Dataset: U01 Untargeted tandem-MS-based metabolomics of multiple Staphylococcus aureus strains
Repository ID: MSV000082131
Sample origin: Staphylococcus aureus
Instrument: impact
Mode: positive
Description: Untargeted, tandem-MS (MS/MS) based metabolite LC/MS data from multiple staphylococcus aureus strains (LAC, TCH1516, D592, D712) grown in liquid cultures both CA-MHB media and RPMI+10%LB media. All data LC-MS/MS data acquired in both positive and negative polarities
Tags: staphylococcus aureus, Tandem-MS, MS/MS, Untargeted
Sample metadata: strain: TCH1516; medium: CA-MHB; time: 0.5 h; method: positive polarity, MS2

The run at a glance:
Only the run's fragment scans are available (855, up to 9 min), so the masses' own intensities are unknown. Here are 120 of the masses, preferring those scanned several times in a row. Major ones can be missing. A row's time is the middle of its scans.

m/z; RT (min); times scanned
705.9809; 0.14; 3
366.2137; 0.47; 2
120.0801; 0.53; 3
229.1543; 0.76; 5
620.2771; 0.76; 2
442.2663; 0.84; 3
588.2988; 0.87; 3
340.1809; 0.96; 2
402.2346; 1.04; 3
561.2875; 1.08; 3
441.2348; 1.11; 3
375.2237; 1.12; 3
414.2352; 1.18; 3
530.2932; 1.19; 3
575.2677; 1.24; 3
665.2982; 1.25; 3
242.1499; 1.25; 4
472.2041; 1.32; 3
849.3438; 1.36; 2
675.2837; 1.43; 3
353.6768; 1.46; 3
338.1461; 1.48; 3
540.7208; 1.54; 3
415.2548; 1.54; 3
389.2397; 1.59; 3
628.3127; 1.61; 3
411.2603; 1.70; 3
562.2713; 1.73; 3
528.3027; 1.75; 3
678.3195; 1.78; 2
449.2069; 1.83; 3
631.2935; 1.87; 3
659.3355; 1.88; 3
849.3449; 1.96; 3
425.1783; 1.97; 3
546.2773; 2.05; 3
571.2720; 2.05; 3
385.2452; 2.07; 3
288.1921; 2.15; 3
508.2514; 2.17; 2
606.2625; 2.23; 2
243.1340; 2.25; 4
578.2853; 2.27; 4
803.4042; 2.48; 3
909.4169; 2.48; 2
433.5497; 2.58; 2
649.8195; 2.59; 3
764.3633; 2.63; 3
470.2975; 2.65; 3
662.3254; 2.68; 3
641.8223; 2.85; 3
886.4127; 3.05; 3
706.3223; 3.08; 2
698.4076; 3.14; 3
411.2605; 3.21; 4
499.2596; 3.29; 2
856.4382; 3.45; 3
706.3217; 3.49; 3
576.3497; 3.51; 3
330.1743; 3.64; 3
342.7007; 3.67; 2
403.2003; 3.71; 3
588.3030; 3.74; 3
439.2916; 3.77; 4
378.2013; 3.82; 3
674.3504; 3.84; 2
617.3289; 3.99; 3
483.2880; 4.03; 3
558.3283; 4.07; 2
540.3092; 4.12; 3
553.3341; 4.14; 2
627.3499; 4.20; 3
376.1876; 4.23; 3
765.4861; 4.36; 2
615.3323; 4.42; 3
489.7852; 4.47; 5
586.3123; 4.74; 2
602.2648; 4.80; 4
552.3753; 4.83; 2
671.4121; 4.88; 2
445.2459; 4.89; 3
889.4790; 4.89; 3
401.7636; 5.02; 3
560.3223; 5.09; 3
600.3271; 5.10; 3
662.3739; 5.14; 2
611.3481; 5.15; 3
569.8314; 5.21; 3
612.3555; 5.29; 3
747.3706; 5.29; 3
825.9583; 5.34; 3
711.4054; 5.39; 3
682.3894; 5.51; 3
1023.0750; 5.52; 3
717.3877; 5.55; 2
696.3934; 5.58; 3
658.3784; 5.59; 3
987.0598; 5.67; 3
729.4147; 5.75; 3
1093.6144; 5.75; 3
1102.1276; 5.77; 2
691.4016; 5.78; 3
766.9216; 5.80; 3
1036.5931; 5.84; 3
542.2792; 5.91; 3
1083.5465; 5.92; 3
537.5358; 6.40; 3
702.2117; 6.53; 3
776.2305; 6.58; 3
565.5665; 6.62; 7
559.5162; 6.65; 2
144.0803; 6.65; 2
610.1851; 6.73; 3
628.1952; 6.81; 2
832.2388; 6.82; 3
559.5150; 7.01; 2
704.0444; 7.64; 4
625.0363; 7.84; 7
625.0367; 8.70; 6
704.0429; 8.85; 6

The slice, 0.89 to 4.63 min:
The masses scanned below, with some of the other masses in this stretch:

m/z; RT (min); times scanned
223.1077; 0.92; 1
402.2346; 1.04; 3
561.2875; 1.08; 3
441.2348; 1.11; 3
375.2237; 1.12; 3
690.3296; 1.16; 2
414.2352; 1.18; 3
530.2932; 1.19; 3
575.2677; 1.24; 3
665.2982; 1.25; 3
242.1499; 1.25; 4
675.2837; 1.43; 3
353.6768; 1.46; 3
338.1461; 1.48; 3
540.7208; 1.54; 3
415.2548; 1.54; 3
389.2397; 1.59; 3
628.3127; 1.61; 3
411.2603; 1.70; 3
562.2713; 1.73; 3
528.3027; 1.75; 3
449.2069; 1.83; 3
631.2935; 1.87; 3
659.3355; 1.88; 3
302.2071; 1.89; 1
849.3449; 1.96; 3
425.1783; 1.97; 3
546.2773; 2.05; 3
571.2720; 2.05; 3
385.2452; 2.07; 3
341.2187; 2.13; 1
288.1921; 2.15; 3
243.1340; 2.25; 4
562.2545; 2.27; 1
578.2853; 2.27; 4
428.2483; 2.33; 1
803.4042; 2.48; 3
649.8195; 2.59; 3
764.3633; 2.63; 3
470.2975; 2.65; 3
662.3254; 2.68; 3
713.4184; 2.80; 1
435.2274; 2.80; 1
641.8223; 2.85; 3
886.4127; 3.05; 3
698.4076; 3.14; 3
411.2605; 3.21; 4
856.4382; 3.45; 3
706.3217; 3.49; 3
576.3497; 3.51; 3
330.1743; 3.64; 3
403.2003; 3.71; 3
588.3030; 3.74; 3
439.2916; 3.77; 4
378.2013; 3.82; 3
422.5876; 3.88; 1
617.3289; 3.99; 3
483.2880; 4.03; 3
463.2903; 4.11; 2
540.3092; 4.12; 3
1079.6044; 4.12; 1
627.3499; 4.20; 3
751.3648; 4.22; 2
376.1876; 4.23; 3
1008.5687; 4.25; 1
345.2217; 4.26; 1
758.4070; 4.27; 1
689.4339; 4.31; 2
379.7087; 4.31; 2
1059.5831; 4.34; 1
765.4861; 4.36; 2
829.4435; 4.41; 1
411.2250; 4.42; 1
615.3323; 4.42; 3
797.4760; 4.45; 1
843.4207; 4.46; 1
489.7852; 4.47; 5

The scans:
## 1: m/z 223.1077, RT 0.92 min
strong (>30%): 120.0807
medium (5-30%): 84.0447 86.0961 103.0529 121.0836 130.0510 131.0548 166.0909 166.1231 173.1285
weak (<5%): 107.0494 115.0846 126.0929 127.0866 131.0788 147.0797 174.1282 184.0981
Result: C11H15N2O3+; most likely C11H14N2O3 as [M+H]+. No structure assigned. Estimated probability 0.87. Class: Carboxylic acids and derivatives.
Ranked candidates for C11H14N2O3 [M+H]+: Glycyl-phenylalanine, NCC(=O)NC(Cc1ccccc1)C(=O)O 25%; 2-(methylcarbamoylamino)-3-phenylpropanoic acid, CNC(=O)NC(Cc1ccccc1)C(=O)O 4%; not listed 71%
Annotated peaks: 84.0447 = C4H6NO+ (loss of C7H9NO2); 86.0961 = C5H12N+ (loss of C6H3NO3); 103.0529 = C8H7+ (loss of C3H8N2O3); 107.0494 = C7H7O+ (loss of C4H8N2O2); 115.0846 = C5H11N2O+ (loss of C6H4O2); 120.0807 = C8H10N+ (loss of C3H5NO3)

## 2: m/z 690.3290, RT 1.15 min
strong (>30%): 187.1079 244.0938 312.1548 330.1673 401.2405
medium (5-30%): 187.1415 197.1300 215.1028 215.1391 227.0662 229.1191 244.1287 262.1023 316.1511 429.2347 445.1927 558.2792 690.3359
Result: C28H48N7O13+; most likely C28H47N7O13 as [M+H]+. No structure assigned. Estimated probability 0.81.
Annotated peaks: 187.1079 = C8H15N2O3+; 197.1300 = C15H17+; 215.1391 = C10H19N2O3+

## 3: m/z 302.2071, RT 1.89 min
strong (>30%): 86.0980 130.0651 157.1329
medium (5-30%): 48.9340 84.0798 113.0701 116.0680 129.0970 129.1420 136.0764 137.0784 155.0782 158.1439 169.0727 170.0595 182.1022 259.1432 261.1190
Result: Ion formula C14H28N3O4+; adduct and structure open. This scan alone may not settle the call. Much of the strong signal is not assigned to this ion.

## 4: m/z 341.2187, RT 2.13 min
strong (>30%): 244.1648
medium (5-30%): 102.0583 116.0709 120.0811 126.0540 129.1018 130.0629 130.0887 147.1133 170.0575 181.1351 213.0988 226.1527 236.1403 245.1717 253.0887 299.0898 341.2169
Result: [M+H]+ of C16H28N4O4; a weak lead is prolylprolyllysine, NCCCCC(NC(=O)C1CCCN1C(=O)C1CCCN1)C(=O)O or something close to it. This scan alone may not settle the call. Estimated probability 0.66.
Ranked candidates for C16H28N4O4 [M+H]+: prolylprolyllysine, NCCCCC(NC(=O)C1CCCN1C(=O)C1CCCN1)C(=O)O 31%; not listed 69%
Annotated peaks: 116.0709 = C5H10NO2+; 120.0811 = C8H10N+; 126.0540 = C6H8NO2+; 129.1018 = C6H13N2O+; 147.1133 = C6H15N2O2+ (loss of C10H14N2O2); 226.1527 = C11H20N3O2+ (loss of C5H9NO2); 244.1648 = C11H22N3O3+ (loss of C5H7NO); 341.2169 = C16H29N4O4+ precursor

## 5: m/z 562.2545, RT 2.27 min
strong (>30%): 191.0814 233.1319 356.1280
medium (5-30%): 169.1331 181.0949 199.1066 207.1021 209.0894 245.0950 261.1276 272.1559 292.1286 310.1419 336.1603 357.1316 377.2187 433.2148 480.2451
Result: C23H40N5O9S+; most likely C23H39N5O9S as [M+H]+. No structure assigned. Estimated probability 0.81.
Annotated peaks: 169.1331 = C9H17N2O+; 191.0814 = C10H11N2O2+; 199.1066 = C9H15N2O3+; 272.1559 = C7H22N5O6+; 310.1419 = C11H24N3O5S+; 433.2148 = C19H33N2O9+ (loss of C4H7N3S)

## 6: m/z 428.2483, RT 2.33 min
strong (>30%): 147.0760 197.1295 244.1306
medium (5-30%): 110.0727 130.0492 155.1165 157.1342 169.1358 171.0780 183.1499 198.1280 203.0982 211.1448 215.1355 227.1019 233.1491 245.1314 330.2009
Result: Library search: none. No confident formula. Fragments with one fitting formula: 130.0492 C5H8NO3+.

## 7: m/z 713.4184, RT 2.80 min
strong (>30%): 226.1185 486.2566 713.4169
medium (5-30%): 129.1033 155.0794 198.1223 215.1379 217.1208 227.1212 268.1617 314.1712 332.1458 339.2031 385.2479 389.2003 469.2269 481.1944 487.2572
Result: C32H57N8O10+; most likely C32H56N8O10 as [M+H]+. No structure assigned. Estimated probability 0.82.
Annotated peaks: 198.1223 = C9H16N3O2+; 215.1379 = C10H19N2O3+; 217.1208 = C14H17O2+; 226.1185 = C10H16N3O3+; 486.2566 = C21H36N5O8+; 713.4169 = C32H57N8O10+ precursor

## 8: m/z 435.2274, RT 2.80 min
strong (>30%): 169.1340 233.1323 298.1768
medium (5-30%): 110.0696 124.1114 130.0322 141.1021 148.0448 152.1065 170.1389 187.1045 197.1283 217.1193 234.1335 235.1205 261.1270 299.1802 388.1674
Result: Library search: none. No confident formula. Fragments with one fitting formula: 169.1340 C9H17N2O+, 124.1114 C8H14N+.

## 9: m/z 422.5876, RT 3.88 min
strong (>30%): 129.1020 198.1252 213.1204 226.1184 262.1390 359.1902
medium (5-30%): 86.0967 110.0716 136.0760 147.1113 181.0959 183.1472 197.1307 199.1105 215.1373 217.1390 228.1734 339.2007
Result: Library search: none. No confident formula. Fragments with one fitting formula: 147.1113 C6H15N2O2+, 136.0760 C8H10NO+, 86.0967 C5H12N+. Possible markers: 136.0760 (tyrosine immonium), 86.0967 (leucine or isoleucine immonium).

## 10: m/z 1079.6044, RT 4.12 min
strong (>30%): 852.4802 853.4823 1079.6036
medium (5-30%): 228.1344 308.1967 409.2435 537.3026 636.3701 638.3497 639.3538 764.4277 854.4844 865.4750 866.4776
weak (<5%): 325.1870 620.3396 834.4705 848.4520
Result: [M+H]+ of C49H82N12O15; a weak lead is CCC(C)C(NC(=O)C(N)CC(N)=O)C(=O)N1CCCC1C(=O)N1CCCC1C(=O)NC(CC(C)C)C(=O)NC(C(=O)NC(CCC(N)=O)C(=O)NC(C(=O)N1CCCC1C(=O)NC(C(=O)O)C(C)C)C(C)O)C(C)O or something close to it. Estimated probability 0.51. Class: Polypeptides.
Ranked candidates for C49H82N12O15 [M+H]+: CCC(C)C(NC(=O)C(N)CC(N)=O)C(=O)N1CCCC1C(=O)N1CCCC1C(=O)NC(CC(C)C)C(=O)NC(C(=O)NC(CCC(N)=O)C(=O)NC(C(=O)N1CCCC1C(=O)NC(C(=O)O)C(C)C)C(C)O)C(C)O 34%; CC(C)CC(NC(=O)C1CCCN1C(=O)C1CCCN1C(=O)C(CC(C)C)NC(=O)C(N)CC(N)=O)C(=O)NC(C(=O)NC(CCC(N)=O)C(=O)NC(C(=O)N1CCCC1C(=O)NC(C(=O)O)C(C)C)C(C)O)C(C)O (in silico) 3%; not listed 63%

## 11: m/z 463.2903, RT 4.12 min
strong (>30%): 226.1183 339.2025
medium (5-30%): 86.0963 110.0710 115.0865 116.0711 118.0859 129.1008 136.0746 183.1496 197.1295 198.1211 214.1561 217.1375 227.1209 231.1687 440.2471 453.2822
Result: Ion formula probably C24H39N4O5+. This spectrum alone may not be enough to confirm it. Estimated probability 0.66.
Annotated peaks: 86.0963 = C5H12N+; 110.0710 = C5H8N3+; 115.0865 = C5H11N2O+; 116.0711 = C5H10NO2+; 118.0859 = C5H12NO2+; 129.1008 = C6H13N2O+; 136.0746 = C8H10NO+; 183.1496 = C10H19N2O+; 198.1211 = C9H16N3O2+; 226.1183 = C10H16N3O3+; 231.1687 = C11H23N2O3+

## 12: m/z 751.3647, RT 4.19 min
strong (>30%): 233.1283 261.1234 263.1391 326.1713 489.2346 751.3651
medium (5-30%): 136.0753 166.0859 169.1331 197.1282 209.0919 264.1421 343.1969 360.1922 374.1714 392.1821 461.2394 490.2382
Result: Likely CC(C)C(NC(=O)C1CCCN1C(=O)C(N)Cc1ccc(O)cc1)C(=O)NC(CCC(=O)O)C(=O)N1CCCC1C(=O)NC(Cc1ccccc1)C(=O)O or a close isomer (C38H50N6O10, [M+H]+). Estimated probability 0.78. Class: Carboxylic acids and derivatives.
Annotated peaks: 136.0753 = C8H10NO+; 166.0859 = C9H12NO2+; 169.1331 = C9H17N2O+; 197.1282 = C10H17N2O2+; 209.0919 = C10H13N2O3+; 233.1283 = C13H17N2O2+; 261.1234 = C14H17N2O3+; 263.1391 = C14H19N2O3+; 751.3651 = C38H51N6O10+ precursor

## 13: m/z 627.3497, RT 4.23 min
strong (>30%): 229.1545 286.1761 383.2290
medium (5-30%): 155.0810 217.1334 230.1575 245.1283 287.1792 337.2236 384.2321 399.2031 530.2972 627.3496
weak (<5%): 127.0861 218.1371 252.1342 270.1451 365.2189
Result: Likely Isoleucine, L-prolyl-phenylalanyl-prolylglycyl-prolyl-, CCC(C)C(NC(=O)C1CCCN1C(=O)CNC(=O)C1CCCN1C(=O)C(Cc1ccccc1)NC(=O)C1CCCN1)C(=O)O or a close isomer (C32H46N6O7, [M+H]+). Estimated probability 0.71.
Annotated peaks: 155.0810 = C7H11N2O2+; 217.1334 = C13H17N2O+; 229.1545 = C11H21N2O3+; 245.1283 = C14H17N2O2+; 252.1342 = C12H18N3O3+; 399.2031 = C21H27N4O4+; 627.3496 = C32H47N6O7+ precursor

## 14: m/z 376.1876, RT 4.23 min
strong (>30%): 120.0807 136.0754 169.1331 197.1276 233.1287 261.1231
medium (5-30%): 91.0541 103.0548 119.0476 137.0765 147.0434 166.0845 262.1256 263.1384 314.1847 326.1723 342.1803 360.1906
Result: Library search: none. No confident formula. Fragments with one fitting formula: 120.0807 C8H10N+, 103.0548 C8H7+, 91.0541 C7H7+. Possible markers: 120.0807 (phenylalanine immonium).

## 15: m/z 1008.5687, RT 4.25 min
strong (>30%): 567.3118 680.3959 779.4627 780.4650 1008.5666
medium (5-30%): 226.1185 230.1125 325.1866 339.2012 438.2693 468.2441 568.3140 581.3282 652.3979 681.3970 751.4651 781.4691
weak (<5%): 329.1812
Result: [M+H]+ of C46H77N11O14; a weak lead is CCC(C)C(NC(=O)C(CCC(=O)O)NC(=O)C(CC(C)C)NC(=O)C(CCC(N)=O)NC(=O)C1CCCN1C(=O)C(N)C(C)C)C(=O)NC(C(=O)N1CCCC1C(=O)NC(CC(N)=O)C(=O)O)C(C)C or something close to it. Estimated probability 0.64.
Annotated peaks: 226.1185 = C10H16N3O3+; 1008.5666 = C46H78N11O14+ precursor

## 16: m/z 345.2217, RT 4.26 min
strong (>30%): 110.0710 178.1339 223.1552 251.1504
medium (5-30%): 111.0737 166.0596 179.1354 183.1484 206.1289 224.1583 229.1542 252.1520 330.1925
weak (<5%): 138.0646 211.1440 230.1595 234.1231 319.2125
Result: Likely magnesium adduct ion: MgC13H34N2O5Na+. Estimated probability 0.51.

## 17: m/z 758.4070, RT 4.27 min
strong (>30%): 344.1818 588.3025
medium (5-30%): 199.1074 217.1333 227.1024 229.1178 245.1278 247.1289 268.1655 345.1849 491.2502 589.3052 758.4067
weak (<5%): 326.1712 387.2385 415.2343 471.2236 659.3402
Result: C37H56N7O10+; most likely C37H55N7O10 as [M+H]+. No structure assigned. Estimated probability 0.88. Class: Carboxylic acids and derivatives.
Ranked candidates for C37H55N7O10 [M+H]+: CC(NC(=O)C(N)C(C)C)C(=O)N1CCCC1C(=O)NC(Cc1ccccc1)C(=O)N1CCCC1C(=O)NC(CCC(=O)O)C(=O)NC(C(=O)O)C(C)C (in silico) 22%; not listed 78%
Annotated peaks: 199.1074 = C9H15N2O3+; 217.1333 = C13H17N2O+; 245.1278 = C14H17N2O2+; 268.1655 = C13H22N3O3+; 758.4067 = C37H56N7O10+ precursor

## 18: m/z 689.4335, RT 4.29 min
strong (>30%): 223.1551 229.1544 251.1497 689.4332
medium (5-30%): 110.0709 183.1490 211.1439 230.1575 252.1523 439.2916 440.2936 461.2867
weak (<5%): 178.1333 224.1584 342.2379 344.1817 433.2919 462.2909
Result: [M+H]+ of C34H56N8O7; a weak lead is CC(C)CC(NC(=O)C1CCCN1C(=O)C(CC(C)C)NC(=O)C1CCCN1C(=O)C(CC(C)C)NC(=O)C(N)Cc1cnc[nH]1)C(=O)O or something close to it. Estimated probability 0.51.
Ranked candidates for C34H56N8O7 [M+H]+: CC(C)CC(NC(=O)C1CCCN1C(=O)C(CC(C)C)NC(=O)C1CCCN1C(=O)C(CC(C)C)NC(=O)C(N)Cc1cnc[nH]1)C(=O)O 31%; CC(C)CC(N)C(=O)NC(Cc1cnc[nH]1)C(=O)NC(CC(C)C)C(=O)N1CCCC1C(=O)NC(CC(C)C)C(=O)N1CCCC1C(=O)O 4%; not listed 65%
Annotated peaks: 110.0709 = C5H8N3+; 178.1333 = C10H16N3+; 183.1490 = C10H19N2O+; 211.1439 = C11H19N2O2+; 223.1551 = C11H19N4O+; 229.1544 = C11H21N2O3+; 689.4332 = C34H57N8O7+ precursor

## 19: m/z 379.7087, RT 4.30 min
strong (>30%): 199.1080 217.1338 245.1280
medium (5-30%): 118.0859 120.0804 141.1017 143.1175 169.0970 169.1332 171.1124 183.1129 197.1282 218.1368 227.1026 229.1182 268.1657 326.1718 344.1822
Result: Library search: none. No confident formula. Fragments with one fitting formula: 120.0804 C8H10N+, 118.0859 C5H12NO2+. Possible markers: 120.0804 (phenylalanine immonium).

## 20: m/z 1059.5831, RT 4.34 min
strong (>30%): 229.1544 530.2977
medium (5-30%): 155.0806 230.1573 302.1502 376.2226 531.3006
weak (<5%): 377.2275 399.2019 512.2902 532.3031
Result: Ion formula C54H79N10O12+; adduct and structure open.

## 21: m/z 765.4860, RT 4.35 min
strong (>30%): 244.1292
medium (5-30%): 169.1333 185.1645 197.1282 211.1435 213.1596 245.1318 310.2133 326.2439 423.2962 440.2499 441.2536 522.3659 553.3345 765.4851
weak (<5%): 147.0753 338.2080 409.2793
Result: C37H65N8O9+; most likely C37H64N8O9 as [M+H]+. No structure assigned. Estimated probability 0.76.
Annotated peaks: 147.0753 = C5H11N2O3+; 169.1333 = C9H17N2O+; 185.1645 = C10H21N2O+; 197.1282 = C10H17N2O2+; 211.1435 = C11H19N2O2+; 213.1596 = C11H21N2O2+; 765.4851 = C37H65N8O9+ precursor

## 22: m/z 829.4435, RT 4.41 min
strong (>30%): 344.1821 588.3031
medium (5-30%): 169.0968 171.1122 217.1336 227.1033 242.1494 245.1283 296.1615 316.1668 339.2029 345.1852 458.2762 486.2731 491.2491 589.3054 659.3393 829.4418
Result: C40H61N8O11+; most likely C40H60N8O11 as [M+H]+. No structure assigned. Estimated probability 0.80.
Annotated peaks: 169.0968 = C8H13N2O2+; 171.1122 = C8H15N2O2+; 217.1336 = C13H17N2O+; 242.1494 = C11H20N3O3+; 829.4418 = C40H61N8O11+ precursor

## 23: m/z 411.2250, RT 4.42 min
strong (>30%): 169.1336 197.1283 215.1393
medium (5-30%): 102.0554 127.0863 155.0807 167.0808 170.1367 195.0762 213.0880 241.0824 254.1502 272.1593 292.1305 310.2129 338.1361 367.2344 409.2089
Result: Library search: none. No confident formula. Precursor loses CO2 to 367.2344. Fragments with one fitting formula: 102.0554 C4H8NO2+.

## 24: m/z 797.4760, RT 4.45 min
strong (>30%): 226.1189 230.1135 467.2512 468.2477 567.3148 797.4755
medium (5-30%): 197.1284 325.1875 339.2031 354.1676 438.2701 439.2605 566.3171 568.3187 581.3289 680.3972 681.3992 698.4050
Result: Ion formula probably C37H65N8O11+. Estimated probability 0.62.
Annotated peaks: 197.1284 = C10H17N2O2+; 566.3171 = C27H44N5O8+; 698.4050 = C32H56N7O10+ (loss of C5H9NO); 797.4755 = C37H65N8O11+ precursor

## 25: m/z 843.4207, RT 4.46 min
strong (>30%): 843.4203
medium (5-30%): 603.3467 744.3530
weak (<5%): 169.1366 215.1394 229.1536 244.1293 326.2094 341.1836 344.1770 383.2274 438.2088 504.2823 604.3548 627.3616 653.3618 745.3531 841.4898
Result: C38H60N8NaO12+; most likely C38H60N8O12 as [M+Na]+. No structure assigned. This ion alone may not settle the call. Estimated probability 0.78.

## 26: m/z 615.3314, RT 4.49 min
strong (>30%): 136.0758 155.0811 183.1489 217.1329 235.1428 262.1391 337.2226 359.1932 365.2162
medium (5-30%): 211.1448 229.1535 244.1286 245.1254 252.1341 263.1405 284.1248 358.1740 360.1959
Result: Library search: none. No confident formula.

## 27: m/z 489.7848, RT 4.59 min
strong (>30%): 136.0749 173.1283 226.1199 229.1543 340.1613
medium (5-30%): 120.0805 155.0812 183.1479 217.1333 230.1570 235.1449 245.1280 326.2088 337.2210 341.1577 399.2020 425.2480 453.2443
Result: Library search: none. No confident formula. Fragments with one fitting formula: 120.0805 C8H10N+. Possible markers: 120.0805 (phenylalanine immonium).

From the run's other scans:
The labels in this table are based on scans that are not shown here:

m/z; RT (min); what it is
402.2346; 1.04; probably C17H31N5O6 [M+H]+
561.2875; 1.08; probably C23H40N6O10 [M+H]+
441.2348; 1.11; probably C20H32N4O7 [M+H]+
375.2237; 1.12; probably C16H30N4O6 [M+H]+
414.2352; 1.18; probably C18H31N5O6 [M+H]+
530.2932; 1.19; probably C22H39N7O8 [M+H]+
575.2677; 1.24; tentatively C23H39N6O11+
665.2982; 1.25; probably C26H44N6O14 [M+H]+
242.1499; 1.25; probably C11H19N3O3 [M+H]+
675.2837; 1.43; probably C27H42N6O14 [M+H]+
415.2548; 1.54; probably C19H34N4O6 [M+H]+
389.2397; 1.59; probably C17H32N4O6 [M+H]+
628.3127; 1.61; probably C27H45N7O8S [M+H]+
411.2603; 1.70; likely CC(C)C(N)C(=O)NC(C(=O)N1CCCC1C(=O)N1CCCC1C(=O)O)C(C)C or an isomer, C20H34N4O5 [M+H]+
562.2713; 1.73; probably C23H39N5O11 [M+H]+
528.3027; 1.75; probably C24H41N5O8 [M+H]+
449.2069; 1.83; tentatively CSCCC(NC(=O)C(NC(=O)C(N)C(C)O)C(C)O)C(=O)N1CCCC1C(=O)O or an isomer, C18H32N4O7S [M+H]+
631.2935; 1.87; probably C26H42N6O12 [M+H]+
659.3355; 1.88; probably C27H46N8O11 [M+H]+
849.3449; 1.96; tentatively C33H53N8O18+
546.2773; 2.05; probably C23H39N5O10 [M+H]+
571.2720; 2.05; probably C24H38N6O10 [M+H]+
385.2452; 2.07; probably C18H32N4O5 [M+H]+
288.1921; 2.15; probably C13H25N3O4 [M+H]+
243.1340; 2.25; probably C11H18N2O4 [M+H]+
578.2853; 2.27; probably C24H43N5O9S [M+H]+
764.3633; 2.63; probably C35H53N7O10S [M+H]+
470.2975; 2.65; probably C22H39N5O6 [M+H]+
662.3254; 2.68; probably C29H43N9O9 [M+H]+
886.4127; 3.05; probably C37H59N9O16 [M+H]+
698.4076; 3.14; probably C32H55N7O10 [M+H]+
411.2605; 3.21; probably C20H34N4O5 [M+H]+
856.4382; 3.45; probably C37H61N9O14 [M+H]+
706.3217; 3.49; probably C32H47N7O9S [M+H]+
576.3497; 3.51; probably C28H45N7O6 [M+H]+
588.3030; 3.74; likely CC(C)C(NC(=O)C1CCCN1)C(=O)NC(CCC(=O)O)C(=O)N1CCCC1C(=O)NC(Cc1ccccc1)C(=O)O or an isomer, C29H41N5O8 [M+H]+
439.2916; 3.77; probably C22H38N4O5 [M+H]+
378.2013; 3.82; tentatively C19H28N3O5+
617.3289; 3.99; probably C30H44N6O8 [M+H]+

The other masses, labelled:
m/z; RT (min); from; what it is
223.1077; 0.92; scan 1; probably C11H14N2O3 [M+H]+
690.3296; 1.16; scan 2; probably C28H47N7O13 [M+H]+
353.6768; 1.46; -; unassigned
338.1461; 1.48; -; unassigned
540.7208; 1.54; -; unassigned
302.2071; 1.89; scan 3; probably C14H28N3O4+ (the spectrum may be mixed)
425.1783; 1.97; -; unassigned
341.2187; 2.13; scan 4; tentatively prolylprolyllysine or an isomer, C16H28N4O4 [M+H]+
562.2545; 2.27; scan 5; probably C23H39N5O9S [M+H]+
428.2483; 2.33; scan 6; unassigned
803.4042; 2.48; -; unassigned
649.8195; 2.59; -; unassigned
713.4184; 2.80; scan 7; probably C32H56N8O10 [M+H]+
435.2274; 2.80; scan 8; unassigned
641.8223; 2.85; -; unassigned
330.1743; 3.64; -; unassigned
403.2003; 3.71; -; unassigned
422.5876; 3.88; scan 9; unassigned
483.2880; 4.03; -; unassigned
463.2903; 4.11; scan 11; tentatively C24H39N4O5+
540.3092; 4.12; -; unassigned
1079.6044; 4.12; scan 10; tentatively CCC(C)C(NC(=O)C(N)CC(N)=O)C(=O)N1CCCC1C(=O)N1CCCC1C(=O)NC(CC(C)C)C(=O)NC(C(=O)NC(CCC(N)=O)C(=O)NC(C(=O)N1CCCC1C(=O)NC(C(=O)O)C(C)C)C(C)O)C(C)O or an isomer, C49H82N12O15 [M+H]+
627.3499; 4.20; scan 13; likely Isoleucine, L-prolyl-phenylalanyl-prolylglycyl-prolyl- or an isomer, C32H46N6O7 [M+H]+
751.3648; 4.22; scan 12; likely CC(C)C(NC(=O)C1CCCN1C(=O)C(N)Cc1ccc(O)cc1)C(=O)NC(CCC(=O)O)C(=O)N1CCCC1C(=O)NC(Cc1ccccc1)C(=O)O or an isomer, C38H50N6O10 [M+H]+
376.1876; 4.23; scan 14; unassigned
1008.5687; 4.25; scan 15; tentatively CCC(C)C(NC(=O)C(CCC(=O)O)NC(=O)C(CC(C)C)NC(=O)C(CCC(N)=O)NC(=O)C1CCCN1C(=O)C(N)C(C)C)C(=O)NC(C(=O)N1CCCC1C(=O)NC(CC(N)=O)C(=O)O)C(C)C or an isomer, C46H77N11O14 [M+H]+
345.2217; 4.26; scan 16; probably a magnesium adduct ion
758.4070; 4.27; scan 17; probably C37H55N7O10 [M+H]+
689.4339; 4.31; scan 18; tentatively CC(C)CC(NC(=O)C1CCCN1C(=O)C(CC(C)C)NC(=O)C1CCCN1C(=O)C(CC(C)C)NC(=O)C(N)Cc1cnc[nH]1)C(=O)O or an isomer, C34H56N8O7 [M+H]+
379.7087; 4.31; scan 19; unassigned
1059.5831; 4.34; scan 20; probably C54H79N10O12+
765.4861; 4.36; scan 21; probably C37H64N8O9 [M+H]+
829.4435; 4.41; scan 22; probably C40H60N8O11 [M+H]+
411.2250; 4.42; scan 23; unassigned
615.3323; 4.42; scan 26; unassigned
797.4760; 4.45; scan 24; tentatively C37H65N8O11+
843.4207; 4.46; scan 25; probably C38H60N8O12 [M+Na]+
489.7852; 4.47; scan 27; unassigned